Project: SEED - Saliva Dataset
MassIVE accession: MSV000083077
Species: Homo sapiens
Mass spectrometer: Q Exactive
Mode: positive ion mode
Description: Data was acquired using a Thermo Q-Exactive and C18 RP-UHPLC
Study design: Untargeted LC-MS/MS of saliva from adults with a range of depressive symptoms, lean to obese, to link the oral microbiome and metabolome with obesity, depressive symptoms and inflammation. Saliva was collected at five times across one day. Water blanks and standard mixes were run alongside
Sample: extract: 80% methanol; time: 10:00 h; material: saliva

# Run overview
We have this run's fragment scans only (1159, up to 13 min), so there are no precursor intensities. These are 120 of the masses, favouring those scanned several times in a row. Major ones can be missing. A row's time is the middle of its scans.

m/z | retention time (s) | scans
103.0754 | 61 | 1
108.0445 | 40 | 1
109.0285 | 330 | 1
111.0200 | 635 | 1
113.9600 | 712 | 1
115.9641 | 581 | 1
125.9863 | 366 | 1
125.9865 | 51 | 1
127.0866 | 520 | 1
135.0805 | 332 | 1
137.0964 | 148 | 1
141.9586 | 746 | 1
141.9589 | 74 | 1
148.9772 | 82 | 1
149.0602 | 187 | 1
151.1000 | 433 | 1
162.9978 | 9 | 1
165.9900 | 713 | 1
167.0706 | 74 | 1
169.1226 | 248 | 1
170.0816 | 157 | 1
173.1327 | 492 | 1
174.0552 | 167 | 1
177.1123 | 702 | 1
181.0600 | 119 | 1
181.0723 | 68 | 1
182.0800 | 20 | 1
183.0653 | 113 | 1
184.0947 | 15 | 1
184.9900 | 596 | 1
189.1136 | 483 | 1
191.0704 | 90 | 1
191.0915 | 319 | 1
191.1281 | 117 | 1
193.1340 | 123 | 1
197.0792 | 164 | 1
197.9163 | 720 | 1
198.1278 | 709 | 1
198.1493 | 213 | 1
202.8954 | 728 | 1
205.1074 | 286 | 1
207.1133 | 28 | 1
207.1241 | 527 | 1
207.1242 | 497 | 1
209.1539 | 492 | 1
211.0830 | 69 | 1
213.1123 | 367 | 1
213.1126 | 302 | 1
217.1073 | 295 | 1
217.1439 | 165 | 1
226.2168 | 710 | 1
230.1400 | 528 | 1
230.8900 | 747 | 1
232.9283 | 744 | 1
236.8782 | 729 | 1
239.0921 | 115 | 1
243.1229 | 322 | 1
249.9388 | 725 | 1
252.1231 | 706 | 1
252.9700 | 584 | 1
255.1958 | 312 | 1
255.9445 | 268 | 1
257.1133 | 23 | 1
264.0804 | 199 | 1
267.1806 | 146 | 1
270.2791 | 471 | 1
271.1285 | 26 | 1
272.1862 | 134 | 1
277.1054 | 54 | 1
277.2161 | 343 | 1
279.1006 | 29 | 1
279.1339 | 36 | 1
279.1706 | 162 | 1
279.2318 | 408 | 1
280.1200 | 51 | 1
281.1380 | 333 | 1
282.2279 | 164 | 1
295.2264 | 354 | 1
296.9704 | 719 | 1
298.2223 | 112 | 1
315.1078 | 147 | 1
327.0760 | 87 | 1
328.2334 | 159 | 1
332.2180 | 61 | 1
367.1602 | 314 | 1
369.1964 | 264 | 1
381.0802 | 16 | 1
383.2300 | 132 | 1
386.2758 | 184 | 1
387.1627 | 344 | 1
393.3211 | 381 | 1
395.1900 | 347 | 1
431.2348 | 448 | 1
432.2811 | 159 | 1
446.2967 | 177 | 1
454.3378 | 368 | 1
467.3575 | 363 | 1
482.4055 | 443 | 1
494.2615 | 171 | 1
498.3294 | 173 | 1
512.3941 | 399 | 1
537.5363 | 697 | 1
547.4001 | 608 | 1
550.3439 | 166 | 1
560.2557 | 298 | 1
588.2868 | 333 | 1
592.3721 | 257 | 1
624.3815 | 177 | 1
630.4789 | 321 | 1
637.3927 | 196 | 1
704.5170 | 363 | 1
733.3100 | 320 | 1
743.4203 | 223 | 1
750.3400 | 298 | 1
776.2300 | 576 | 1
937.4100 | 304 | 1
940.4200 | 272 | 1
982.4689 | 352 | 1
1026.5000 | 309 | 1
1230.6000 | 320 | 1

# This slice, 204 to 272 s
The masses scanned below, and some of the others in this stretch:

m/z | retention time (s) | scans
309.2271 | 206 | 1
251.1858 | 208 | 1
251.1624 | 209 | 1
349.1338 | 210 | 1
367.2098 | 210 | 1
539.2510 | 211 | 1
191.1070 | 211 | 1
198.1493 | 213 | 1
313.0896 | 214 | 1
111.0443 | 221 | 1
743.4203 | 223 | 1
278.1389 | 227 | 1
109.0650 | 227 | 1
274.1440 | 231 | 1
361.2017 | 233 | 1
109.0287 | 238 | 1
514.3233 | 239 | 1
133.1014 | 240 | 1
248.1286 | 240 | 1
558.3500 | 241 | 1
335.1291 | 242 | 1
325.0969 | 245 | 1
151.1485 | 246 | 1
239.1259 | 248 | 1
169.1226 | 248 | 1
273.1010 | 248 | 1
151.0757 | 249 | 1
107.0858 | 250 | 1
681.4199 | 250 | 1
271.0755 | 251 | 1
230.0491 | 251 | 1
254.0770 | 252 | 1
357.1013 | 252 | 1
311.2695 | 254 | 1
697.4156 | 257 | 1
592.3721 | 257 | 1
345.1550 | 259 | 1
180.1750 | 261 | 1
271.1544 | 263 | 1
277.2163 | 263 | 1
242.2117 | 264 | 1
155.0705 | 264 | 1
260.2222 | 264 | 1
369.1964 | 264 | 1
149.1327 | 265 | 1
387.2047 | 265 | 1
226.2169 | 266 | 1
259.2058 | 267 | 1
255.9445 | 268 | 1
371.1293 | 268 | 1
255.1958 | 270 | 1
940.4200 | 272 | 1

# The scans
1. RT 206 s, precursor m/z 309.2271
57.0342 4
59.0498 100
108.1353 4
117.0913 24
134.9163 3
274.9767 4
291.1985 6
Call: C15H33O6+; most likely C15H32O6 as [M+H]+. No structure assigned.
Peaks:
  m/z 57.0342 C3H5O+
  m/z 59.0498 C3H7O+
  m/z 117.0913 C6H13O2+
Structure candidates for C15H32O6 [M+H]+, most likely first:
  PPG (5), CC(O)COC(C)COC(C)COC(C)COC(C)CO, p=0.28
  CC(O)COCC(C)OC(C)COCC(C)OC(C)CO, p=0.08
  CC(O)COC(C)COCC(C)OCC(C)OCC(C)O, p=0.04
  OCCCOCCCOCCCOCCCOCCCO, p=0.03
  something else, p=0.57

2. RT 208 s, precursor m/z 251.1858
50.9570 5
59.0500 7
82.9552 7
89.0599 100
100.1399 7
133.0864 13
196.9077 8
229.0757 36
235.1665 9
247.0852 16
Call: C12H27O5+; most likely C12H26O5 as [M+H]+. No structure assigned.
Peaks:
  m/z 59.0500 C3H7O+
  m/z 89.0599 C4H9O2+
  m/z 133.0864 C6H13O3+
Structure candidates for C12H26O5 [M+H]+, most likely first:
  Tetraethyleneglycol monobutyl ether, CCCCOCCOCCOCCOCCO, p=0.12
  something else, p=0.88

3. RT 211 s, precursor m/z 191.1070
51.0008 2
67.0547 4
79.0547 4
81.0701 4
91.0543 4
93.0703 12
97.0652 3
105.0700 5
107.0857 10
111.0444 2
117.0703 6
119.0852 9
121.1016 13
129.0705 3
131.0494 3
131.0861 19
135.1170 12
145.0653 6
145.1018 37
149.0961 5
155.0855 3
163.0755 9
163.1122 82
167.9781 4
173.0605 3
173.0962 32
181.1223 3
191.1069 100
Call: Ion formula C12H15O2+; adduct and structure open.
Peaks:
  m/z 67.0547 C5H7+
  m/z 79.0547 C6H7+
  m/z 81.0701 C6H9+
  m/z 91.0543 C7H7+
  m/z 93.0703 C7H9+ (loss of C5H6O2)
  m/z 105.0700 C8H9+ (loss of C4H6O2)
  m/z 107.0857 C8H11+ (loss of C4H4O2)
  m/z 117.0703 C9H9+ (loss of C3H6O2)
  m/z 119.0852 C9H11+ (loss of C3H4O2)
  m/z 121.1016 C9H13+ (loss of C3H2O2)
  m/z 129.0705 C10H9+ (loss of C2H6O2)
  m/z 131.0494 C9H7O+ (loss of C3H8O)
  m/z 131.0861 C10H11+ (loss of C2H4O2)
  m/z 135.1170 C10H15+ (loss of C2O2)
  m/z 145.0653 C10H9O+ (loss of C2H6O)
  m/z 145.1018 C11H13+ (loss of CH2O2)
  m/z 149.0961 C10H13O+ (loss of C2H2O)
  m/z 163.0755 C10H11O2+ (loss of C2H4)
  m/z 163.1122 C11H15O+ (loss of CO)
  m/z 173.0962 C12H13O+ (loss of H2O)
  m/z 191.1069 C12H15O2+ precursor

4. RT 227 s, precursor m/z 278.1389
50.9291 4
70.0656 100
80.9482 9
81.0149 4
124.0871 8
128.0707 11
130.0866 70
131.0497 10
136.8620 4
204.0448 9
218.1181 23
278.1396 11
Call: C15H20NO4+; most likely C15H19NO4 as [M+H]+. No structure assigned.
Peaks:
  m/z 70.0656 C4H8N+
  m/z 128.0707 C6H10NO2+
  m/z 130.0866 C6H12NO2+
  m/z 131.0497 C9H7O+
  m/z 218.1181 C13H16NO2+ (loss of C2H4O2)
  m/z 278.1396 C15H20NO4+ precursor
Structure candidates for C15H19NO4 [M+H]+, most likely first:
  COC(=O)C1CCCN1C(=O)C(O)Cc1ccccc1 (in silico), p=0.21
  something else, p=0.79

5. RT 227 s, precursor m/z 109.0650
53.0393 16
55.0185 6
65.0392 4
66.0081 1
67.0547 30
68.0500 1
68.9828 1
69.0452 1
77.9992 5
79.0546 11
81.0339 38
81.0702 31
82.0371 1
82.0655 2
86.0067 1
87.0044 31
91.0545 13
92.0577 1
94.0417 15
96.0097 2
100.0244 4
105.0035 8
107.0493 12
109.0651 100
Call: C7H9O+; most likely C7H8O as [M+H]+. No structure assigned.
Peaks:
  m/z 53.0393 C4H5+ (loss of C3H4O)
  m/z 55.0185 C3H3O+ (loss of C4H6)
  m/z 65.0392 C5H5+ (loss of C2H4O)
  m/z 67.0547 C5H7+ (loss of C2H2O)
  m/z 79.0546 C6H7+ (loss of CH2O)
  m/z 81.0339 C5H5O+ (loss of C2H4)
  m/z 81.0702 C6H9+ (loss of CO)
  m/z 91.0545 C7H7+ (loss of H2O)
  m/z 94.0417 C6H6O+•
  m/z 109.0651 C7H9O+ precursor
Structure candidates for C7H8O [M+H]+, most likely first:
  p-cresol, Cc1ccc(O)cc1, p=0.19
  O-Cresol, Cc1ccccc1O, p=0.10
  Cc1cccc(O)c1, p=0.05
  Benzyl alcohol, OCc1ccccc1, p=0.04
  something else, p=0.62

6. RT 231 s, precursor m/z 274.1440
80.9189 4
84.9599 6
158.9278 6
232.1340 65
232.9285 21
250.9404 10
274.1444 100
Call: Ion formula C16H20NO3+; adduct and structure open.
Peaks:
  m/z 232.1340 C14H18NO2+ (loss of C2H2O)
  m/z 274.1444 C16H20NO3+ precursor

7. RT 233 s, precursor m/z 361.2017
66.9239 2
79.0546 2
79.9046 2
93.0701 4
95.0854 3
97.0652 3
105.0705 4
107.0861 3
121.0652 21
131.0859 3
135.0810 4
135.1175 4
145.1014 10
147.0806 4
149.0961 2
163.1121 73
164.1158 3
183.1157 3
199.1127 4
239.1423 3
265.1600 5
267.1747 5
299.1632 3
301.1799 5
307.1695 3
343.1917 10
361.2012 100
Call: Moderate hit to Cortisone, CC12CCC(=O)C=C1CCC1C2C(=O)CC2(C)C1CCC2(O)C(=O)CO; C21H28O5 as [M+H]+. The formula is firmer than the structure.
Peaks:
  m/z 93.0701 C7H9+
  m/z 97.0652 C6H9O+
  m/z 105.0705 C8H9+
  m/z 107.0861 C8H11+
  m/z 121.0652 C8H9O+
  m/z 135.0810 C9H11O+
  m/z 135.1175 C10H15+
  m/z 145.1014 C11H13+
  m/z 147.0806 C10H11O+
  m/z 149.0961 C10H13O+
  m/z 163.1121 C11H15O+
  m/z 199.1127 C14H15O+
  m/z 265.1600 C19H21O+
  m/z 267.1747 C19H23O+ (loss of C2H6O4)
  m/z 301.1799 C19H25O3+ (loss of C2H4O2)
  m/z 307.1695 C21H23O2+ (loss of 3 H2O)
  m/z 343.1917 C21H27O4+ (loss of H2O)
  m/z 361.2012 C21H29O5+ precursor

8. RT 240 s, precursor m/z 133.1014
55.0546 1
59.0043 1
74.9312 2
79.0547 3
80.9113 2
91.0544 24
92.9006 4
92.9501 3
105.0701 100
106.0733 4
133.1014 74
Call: Ion formula C10H13+; adduct and structure open.
Peaks:
  m/z 91.0544 C7H7+ (loss of C3H6)
  m/z 105.0701 C8H9+ (loss of C2H4)
  m/z 133.1014 C10H13+ precursor

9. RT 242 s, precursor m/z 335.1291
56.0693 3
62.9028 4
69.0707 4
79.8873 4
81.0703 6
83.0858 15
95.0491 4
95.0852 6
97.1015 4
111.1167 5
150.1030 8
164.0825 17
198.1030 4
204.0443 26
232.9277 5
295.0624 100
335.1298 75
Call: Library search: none. Formula: undetermined. Low-mass fragments fit 150.1030 C8H12N3+, 111.1167 C8H15+, 95.0852 C7H11+, 83.0858 C6H11+, 81.0703 C6H9+.

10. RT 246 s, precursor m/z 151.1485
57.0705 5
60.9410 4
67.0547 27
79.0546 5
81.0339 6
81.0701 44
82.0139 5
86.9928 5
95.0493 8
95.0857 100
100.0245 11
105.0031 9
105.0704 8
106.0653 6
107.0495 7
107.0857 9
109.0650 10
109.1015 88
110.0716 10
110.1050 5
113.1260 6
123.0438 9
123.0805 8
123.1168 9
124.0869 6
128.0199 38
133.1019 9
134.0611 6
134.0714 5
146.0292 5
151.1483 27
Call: Ion formula C11H19+; adduct and structure open. A better scan would help confirm this.
Peaks:
  m/z 57.0705 C4H9+ (loss of C7H10)
  m/z 67.0547 C5H7+ (loss of C6H12)
  m/z 79.0546 C6H7+ (loss of C5H12)
  m/z 81.0701 C6H9+ (loss of C5H10)
  m/z 95.0857 C7H11+ (loss of C4H8)
  m/z 107.0857 C8H11+ (loss of C3H8)
  m/z 109.1015 C8H13+ (loss of C3H6)
  m/z 123.1168 C9H15+ (loss of C2H4)
  m/z 151.1483 C11H19+ precursor

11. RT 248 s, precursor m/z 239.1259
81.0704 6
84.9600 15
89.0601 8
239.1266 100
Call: Tentative composition C11H20NaO4+.
Peaks:
  m/z 81.0704 C6H9+
  m/z 89.0601 C4H9O2+
  m/z 239.1266 C11H20NaO4+ precursor
Structure candidates for C11H20O4 [M+Na]+, most likely first:
  Undecanedioic acid, O=C(O)CCCCCCCCCC(=O)O, p=0.36
  something else, p=0.64

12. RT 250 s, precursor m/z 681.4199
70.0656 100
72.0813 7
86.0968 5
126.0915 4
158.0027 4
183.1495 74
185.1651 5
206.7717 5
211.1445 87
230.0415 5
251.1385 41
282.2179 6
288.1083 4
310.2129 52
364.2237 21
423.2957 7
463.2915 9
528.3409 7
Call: C33H57N6O9+; most likely C33H56N6O9 as [M+H]+. No structure assigned.
Peaks:
  m/z 70.0656 C4H8N+
  m/z 72.0813 C4H10N+
  m/z 86.0968 C5H12N+
  m/z 126.0915 C7H12NO+
  m/z 183.1495 C10H19N2O+
  m/z 185.1651 C10H21N2O+
  m/z 211.1445 C11H19N2O2+
  m/z 230.0415 C7H8N3O6+
  m/z 282.2179 C15H28N3O2+
  m/z 288.1083 C12H18NO7+
  m/z 310.2129 C16H28N3O3+
  m/z 364.2237 C19H30N3O4+
  m/z 528.3409 C25H46N5O7+

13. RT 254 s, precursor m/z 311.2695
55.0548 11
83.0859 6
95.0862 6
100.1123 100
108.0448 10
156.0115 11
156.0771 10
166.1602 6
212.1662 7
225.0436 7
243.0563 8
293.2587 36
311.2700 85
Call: [M+H]+ of C18H34N2O2; best candidate, uncertain: 1,8-diazacycloicosane-9,20-dione, O=C1CCCCCCCCCCC(=O)NCCCCCCN1.
Peaks:
  m/z 55.0548 C4H7+
  m/z 83.0859 C6H11+
  m/z 95.0862 C7H11+
  m/z 100.1123 C6H14N+
  m/z 108.0448 C6H6NO+
  m/z 166.1602 C11H20N+
  m/z 293.2587 C18H33N2O+ (loss of H2O)
  m/z 311.2700 C18H35N2O2+ precursor
Structure candidates for C18H34N2O2 [M+H]+, most likely first:
  1,8-diazacycloicosane-9,20-dione, O=C1CCCCCCCCCCC(=O)NCCCCCCN1, p=0.50
  something else, p=0.50

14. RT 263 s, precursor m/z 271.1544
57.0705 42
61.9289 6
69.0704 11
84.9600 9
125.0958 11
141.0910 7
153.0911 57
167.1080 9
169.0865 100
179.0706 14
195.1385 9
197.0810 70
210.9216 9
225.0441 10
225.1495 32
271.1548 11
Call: C14H23O5+; most likely C14H22O5 as [M+H]+. No structure assigned.
Peaks:
  m/z 57.0705 C4H9+
  m/z 69.0704 C5H9+
  m/z 125.0958 C8H13O+
  m/z 141.0910 C8H13O2+
  m/z 153.0911 C9H13O2+
  m/z 167.1080 C10H15O2+
  m/z 169.0865 C9H13O3+
  m/z 195.1385 C12H19O2+ (loss of C2H4O3)
  m/z 197.0810 C10H13O4+ (loss of C4H10O)
  m/z 225.1495 C13H21O3+ (loss of CH2O2)
  m/z 271.1548 C14H23O5+ precursor

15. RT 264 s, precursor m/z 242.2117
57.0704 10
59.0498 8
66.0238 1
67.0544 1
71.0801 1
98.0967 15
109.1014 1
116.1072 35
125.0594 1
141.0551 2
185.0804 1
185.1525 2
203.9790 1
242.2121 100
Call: Ion formula C14H28NO2+; adduct and structure open.
Peaks:
  m/z 57.0704 C4H9+
  m/z 59.0498 C3H7O+
  m/z 67.0544 C5H7+
  m/z 98.0967 C6H12N+
  m/z 116.1072 C6H14NO+
  m/z 125.0594 C7H9O2+
  m/z 242.2121 C14H28NO2+ precursor

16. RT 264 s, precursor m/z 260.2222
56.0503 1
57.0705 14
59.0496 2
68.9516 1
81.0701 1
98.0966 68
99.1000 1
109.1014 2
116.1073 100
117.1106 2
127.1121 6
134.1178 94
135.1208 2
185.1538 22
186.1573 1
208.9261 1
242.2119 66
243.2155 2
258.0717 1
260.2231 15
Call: [M+H]+ of C14H29NO3; best candidate, uncertain: N,N-bis(2-hydroxypropyl)octanamide, CCCCCCCC(=O)N(CC(C)O)CC(C)O.
Peaks:
  m/z 57.0705 C4H9+
  m/z 98.0966 C6H12N+
  m/z 116.1073 C6H14NO+
  m/z 127.1121 C8H15O+
  m/z 134.1178 C6H16NO2+
  m/z 185.1538 C11H21O2+ (loss of C3H9NO)
  m/z 242.2119 C14H28NO2+ (loss of H2O)
  m/z 260.2231 C14H30NO3+ precursor
Structure candidates for C14H29NO3 [M+H]+, most likely first:
  N,N-bis(2-hydroxypropyl)octanamide, CCCCCCCC(=O)N(CC(C)O)CC(C)O, p=0.66
  something else, p=0.34

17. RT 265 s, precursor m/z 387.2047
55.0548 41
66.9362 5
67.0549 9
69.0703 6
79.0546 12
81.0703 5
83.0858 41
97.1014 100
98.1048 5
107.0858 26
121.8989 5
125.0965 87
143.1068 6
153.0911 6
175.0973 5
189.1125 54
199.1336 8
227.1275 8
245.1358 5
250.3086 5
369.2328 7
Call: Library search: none. Formula: undetermined. Low-mass fragments fit 143.1068 C8H15O2+, 125.0965 C8H13O+, 107.0858 C8H11+, 97.1014 C7H13+, 83.0858 C6H11+, 81.0703 C6H9+, 79.0546 C6H7+, 69.0703 C5H9+, 67.0549 C5H7+, 55.0548 C4H7+.

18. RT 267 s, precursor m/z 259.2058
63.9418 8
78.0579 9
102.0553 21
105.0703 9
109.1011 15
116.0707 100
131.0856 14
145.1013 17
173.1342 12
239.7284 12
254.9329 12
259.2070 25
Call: Ion formula C18H27O+; adduct and structure open. A better scan would help confirm this. Much of the strong signal is not assigned to this ion.

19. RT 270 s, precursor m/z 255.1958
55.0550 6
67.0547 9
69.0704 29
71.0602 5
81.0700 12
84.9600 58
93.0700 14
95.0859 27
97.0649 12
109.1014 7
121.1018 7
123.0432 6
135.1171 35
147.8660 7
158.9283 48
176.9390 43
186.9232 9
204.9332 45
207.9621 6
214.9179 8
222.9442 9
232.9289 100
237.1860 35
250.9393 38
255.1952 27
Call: Ion formula C15H27O3+; adduct and structure open. A better scan would help confirm this. Much of the strong signal is not assigned to this ion.

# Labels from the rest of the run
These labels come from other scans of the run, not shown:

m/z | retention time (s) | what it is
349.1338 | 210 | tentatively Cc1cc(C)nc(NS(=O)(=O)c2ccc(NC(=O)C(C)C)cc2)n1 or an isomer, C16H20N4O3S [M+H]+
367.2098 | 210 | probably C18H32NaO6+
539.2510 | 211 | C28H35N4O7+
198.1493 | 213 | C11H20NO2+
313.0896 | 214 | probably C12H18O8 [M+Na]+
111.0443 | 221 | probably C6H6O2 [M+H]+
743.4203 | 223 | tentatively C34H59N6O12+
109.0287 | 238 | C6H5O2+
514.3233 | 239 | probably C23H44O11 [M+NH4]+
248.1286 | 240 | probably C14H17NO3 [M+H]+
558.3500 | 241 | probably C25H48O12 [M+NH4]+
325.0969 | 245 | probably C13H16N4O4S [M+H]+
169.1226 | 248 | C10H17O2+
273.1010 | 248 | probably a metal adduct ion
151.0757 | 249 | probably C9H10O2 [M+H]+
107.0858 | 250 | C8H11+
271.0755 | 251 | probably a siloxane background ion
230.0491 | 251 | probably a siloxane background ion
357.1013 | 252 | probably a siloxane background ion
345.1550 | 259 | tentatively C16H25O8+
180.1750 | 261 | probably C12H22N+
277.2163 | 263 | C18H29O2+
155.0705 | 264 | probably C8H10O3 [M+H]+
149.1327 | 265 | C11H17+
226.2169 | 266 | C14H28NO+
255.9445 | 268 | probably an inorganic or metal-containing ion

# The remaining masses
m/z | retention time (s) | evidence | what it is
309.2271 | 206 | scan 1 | probably C15H32O6 [M+H]+
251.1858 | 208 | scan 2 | probably C12H26O5 [M+H]+
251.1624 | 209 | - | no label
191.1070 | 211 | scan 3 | C12H15O2+
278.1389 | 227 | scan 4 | probably C15H19NO4 [M+H]+
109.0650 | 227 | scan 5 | probably C7H8O [M+H]+
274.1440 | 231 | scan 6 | C16H20NO3+
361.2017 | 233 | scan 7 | tentatively Cortisone or an isomer, C21H28O5 [M+H]+
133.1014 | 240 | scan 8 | C10H13+
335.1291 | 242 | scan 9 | no label
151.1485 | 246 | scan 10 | probably C11H19+
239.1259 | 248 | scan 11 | tentatively C11H20NaO4+
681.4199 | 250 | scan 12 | probably C33H56N6O9 [M+H]+
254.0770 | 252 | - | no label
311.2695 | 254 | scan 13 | tentatively 1,8-diazacycloicosane-9,20-dione, C18H34N2O2 [M+H]+, usually a lab contaminant
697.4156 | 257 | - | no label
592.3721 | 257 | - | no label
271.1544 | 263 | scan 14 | probably C14H22O5 [M+H]+
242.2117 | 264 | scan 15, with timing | probably [M+H-H2O]+ of the molecule that gives 260.2222 (tentatively N,N-bis(2-hydroxypropyl)octanamide), usually a lab contaminant
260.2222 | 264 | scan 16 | tentatively N,N-bis(2-hydroxypropyl)octanamide, C14H29NO3 [M+H]+, usually a lab contaminant
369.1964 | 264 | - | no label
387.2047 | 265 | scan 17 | no label
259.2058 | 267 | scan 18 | probably C18H27O+ (the spectrum may be mixed)
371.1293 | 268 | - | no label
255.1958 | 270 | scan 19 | probably C15H27O3+ (the spectrum may be mixed)
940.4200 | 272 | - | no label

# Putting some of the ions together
- At 264 s, 2 masses probably come from one molecule, tentatively N,N-bis(2-hydroxypropyl)octanamide (C14H29NO3), usually a lab contaminant: 260.2222 [M+H]+ and 242.2117 [M+H-H2O]+.